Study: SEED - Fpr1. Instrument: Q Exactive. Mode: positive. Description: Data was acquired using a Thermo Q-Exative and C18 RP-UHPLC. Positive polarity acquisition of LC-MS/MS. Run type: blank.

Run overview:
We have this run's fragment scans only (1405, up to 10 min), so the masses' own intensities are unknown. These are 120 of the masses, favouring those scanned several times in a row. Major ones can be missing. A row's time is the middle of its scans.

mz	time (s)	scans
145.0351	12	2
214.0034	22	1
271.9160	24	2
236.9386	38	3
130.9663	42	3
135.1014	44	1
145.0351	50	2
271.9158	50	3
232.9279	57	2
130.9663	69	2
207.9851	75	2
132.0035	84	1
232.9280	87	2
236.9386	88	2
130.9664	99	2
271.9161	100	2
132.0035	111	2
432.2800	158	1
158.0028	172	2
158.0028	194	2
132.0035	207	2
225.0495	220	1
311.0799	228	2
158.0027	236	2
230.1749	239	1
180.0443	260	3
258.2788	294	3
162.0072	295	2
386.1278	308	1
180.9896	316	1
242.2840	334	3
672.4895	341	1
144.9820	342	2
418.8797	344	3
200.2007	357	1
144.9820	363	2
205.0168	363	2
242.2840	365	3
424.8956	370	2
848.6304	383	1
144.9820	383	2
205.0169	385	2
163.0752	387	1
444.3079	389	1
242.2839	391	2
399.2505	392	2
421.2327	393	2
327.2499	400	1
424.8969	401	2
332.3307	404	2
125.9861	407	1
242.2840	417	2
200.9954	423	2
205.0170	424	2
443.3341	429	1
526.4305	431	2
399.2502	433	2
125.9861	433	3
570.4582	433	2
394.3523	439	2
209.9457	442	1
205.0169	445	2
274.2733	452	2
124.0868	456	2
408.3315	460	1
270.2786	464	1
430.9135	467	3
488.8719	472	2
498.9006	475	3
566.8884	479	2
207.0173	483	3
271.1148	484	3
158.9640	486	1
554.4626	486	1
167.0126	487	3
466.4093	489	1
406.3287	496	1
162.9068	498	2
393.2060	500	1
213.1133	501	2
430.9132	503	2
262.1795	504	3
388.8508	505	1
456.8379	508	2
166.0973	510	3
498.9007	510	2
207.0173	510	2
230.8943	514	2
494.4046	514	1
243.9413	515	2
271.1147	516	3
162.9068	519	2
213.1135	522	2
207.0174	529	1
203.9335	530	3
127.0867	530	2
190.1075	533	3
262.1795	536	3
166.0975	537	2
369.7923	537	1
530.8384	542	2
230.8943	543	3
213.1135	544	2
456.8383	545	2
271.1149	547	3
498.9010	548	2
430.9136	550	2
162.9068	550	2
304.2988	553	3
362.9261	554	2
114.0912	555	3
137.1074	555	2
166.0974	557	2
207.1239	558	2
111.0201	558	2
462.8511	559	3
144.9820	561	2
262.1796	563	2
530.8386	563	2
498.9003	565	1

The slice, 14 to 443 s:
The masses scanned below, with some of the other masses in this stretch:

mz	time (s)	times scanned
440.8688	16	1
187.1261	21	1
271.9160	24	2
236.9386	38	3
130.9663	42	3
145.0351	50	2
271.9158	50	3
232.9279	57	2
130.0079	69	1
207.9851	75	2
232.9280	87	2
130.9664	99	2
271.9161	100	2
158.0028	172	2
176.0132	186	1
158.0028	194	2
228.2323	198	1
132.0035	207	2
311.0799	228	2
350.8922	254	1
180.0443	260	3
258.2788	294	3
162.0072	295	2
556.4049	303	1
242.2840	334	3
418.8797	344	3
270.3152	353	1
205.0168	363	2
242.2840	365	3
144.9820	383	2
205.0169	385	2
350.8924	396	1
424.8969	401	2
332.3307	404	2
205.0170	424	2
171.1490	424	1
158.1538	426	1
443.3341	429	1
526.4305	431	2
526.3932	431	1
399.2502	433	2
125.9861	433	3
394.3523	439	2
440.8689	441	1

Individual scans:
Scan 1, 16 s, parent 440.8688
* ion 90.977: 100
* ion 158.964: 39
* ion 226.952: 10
Likely inorganic or metal-containing ion.

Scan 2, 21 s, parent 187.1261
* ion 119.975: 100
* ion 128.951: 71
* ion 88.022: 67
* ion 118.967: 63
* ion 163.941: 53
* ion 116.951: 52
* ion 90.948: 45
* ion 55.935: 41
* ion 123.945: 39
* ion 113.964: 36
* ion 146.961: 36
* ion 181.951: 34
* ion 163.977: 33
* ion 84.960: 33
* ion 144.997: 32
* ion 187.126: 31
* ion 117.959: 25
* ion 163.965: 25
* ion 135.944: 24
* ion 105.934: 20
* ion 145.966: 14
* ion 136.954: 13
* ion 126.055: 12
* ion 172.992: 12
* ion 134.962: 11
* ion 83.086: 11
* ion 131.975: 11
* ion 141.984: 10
Likely inorganic or metal-containing ion.

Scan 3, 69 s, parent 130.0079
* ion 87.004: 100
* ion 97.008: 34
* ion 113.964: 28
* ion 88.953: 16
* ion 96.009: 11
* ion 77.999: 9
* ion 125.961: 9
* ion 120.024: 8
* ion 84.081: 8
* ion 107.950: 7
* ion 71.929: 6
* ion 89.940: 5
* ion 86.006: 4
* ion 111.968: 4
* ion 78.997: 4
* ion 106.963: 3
Formula: undetermined. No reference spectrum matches.

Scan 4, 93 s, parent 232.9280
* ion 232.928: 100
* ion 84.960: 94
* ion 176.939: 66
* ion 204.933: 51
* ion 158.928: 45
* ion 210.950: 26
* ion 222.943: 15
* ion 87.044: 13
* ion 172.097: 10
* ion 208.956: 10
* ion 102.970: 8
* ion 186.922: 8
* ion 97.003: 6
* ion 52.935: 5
Likely inorganic or metal-containing ion.

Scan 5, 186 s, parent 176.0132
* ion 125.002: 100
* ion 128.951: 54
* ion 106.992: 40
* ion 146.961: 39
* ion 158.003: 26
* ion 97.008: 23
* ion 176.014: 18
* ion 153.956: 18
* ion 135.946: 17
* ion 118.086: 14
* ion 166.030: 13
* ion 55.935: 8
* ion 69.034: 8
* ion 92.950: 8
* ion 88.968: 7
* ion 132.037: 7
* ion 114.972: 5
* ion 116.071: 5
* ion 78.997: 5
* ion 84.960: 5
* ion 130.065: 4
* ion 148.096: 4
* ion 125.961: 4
Neutral losses: H2O to 158.003. Formula: undetermined. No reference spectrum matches.

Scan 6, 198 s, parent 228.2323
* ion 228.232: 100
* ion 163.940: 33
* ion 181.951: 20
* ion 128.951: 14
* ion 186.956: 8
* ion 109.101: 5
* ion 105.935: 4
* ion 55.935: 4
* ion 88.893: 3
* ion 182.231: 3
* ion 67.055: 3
Likely inorganic or metal-containing ion.

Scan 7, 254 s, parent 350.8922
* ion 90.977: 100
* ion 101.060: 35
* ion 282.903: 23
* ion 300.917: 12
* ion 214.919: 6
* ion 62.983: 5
Likely inorganic or metal-containing ion.

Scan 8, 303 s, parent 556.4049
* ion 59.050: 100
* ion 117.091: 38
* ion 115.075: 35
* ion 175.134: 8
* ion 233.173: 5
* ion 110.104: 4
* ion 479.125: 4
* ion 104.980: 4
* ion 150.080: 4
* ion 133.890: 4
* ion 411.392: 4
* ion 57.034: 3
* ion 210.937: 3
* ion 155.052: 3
Likely formula C27H54O10 ([M+NH4]+, ion C27H58NO10+). A better scan would help confirm this.
Chance of each structure for C27H54O10 [M+NH4]+:
CC(O)COC(C)COC(C)COC(C)COC(C)COC(C)COC(C)COC(C)COCC1CO1 (in silico) (0.10)
CC(CO)OCC(C)OCC(C)OCC(C)OCC(C)OCC(C)OCC(C)OCC(C)OCC1CO1 (in silico) (0.03)
other (0.87)

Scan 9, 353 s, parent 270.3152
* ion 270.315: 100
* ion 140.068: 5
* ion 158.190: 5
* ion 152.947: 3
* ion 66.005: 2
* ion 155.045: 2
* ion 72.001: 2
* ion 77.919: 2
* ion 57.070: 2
Assigned product ions: 158.190 C10H24N+, 57.070 C4H9+. Tentative composition C18H40N+.

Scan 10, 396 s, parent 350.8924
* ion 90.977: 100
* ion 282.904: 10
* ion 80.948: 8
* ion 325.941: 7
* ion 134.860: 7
Likely inorganic or metal-containing ion.

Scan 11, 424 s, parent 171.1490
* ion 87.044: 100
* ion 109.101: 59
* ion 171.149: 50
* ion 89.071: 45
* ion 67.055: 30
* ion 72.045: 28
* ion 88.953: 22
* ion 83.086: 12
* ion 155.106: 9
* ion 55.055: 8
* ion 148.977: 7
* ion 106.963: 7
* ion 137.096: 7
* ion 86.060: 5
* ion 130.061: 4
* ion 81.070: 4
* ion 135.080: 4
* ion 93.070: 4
Likely formula C9H18N2O ([M+H]+, ion C9H19N2O+). A better scan would help confirm this.
Chance of each structure for C9H18N2O [M+H]+:
3-Cyclohexyl-1,1-dimethylurea, CN(C)C(=O)NC1CCCCC1 (0.15)
other (0.85)

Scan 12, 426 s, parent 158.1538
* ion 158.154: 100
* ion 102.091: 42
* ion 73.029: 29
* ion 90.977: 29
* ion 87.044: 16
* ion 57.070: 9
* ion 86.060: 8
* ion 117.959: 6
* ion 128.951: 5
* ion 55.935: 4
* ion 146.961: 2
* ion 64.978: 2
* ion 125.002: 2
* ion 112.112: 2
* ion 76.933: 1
Neutral losses: C4H8 to 102.091. Peaks explained: 112.112 C7H14N+, 102.091 C5H12NO+, 86.060 C4H8NO+, 57.070 C4H9+. Tentative composition C9H20NO+.

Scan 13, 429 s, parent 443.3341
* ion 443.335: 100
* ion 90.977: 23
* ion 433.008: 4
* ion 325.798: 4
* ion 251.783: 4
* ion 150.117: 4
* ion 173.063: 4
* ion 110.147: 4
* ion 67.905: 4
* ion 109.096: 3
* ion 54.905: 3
Composition C23H48NaO6+; not identified further. Another ion of the same compound would help confirm this.

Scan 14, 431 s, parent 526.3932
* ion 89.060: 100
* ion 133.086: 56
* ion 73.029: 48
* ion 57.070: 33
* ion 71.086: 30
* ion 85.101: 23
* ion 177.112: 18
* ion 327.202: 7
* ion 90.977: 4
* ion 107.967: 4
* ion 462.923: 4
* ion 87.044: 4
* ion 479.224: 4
Likely formula C26H52O9 ([M+NH4]+, ion C26H56NO9+). A better scan would help confirm this.
Chance of each structure for C26H52O9 [M+NH4]+:
CCCCCCCCCCCOCCOCCOCCOCCOCCOCCOCCOC=O (in silico) (0.08)
CCCCCCCCCCCC(=O)OCCOCCOCCOCCOCCOCCOCCO (0.05)
other (0.87)

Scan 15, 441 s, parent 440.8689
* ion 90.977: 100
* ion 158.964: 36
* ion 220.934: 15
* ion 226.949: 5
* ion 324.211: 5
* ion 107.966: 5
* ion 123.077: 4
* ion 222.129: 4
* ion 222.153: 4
Likely inorganic or metal-containing ion.

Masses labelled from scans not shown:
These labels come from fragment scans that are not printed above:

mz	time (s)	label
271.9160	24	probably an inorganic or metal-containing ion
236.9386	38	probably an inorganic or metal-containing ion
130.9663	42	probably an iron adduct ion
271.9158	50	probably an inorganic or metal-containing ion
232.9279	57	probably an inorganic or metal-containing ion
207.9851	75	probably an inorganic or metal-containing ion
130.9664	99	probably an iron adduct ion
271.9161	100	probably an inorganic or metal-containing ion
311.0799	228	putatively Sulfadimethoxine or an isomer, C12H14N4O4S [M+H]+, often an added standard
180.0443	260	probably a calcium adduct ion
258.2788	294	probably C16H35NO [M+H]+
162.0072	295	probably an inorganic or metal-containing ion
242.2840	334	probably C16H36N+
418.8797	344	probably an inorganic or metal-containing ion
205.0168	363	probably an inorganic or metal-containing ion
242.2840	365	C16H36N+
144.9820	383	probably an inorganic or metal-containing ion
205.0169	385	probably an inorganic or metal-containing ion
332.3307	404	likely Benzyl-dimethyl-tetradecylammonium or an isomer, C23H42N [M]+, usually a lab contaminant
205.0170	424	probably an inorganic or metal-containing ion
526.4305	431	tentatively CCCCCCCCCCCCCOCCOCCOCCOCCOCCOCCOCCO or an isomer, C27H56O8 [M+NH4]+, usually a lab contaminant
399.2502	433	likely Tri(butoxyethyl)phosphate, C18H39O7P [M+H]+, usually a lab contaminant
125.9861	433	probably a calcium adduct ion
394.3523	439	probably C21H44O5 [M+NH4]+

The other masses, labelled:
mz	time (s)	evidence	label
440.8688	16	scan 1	probably an inorganic or metal-containing ion
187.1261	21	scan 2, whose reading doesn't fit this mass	unknown
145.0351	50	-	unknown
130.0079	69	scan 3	unknown
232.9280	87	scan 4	probably an inorganic or metal-containing ion
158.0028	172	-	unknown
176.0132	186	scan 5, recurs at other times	unknown (perhaps background, or a peak's tail)
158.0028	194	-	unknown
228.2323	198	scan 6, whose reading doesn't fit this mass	unknown
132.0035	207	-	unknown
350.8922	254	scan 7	probably an inorganic or metal-containing ion
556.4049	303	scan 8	probably C27H54O10 [M+NH4]+
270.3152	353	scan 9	tentatively C18H40N+
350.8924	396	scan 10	probably an inorganic or metal-containing ion
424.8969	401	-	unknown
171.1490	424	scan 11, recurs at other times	probably C9H18N2O [M+H]+ (perhaps background, or a peak's tail)
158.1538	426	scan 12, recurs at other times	tentatively C9H20NO+ (perhaps background, or a peak's tail)
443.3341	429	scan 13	probably C23H48NaO6+
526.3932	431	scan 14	probably C26H52O9 [M+NH4]+
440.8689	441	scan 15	probably an inorganic or metal-containing ion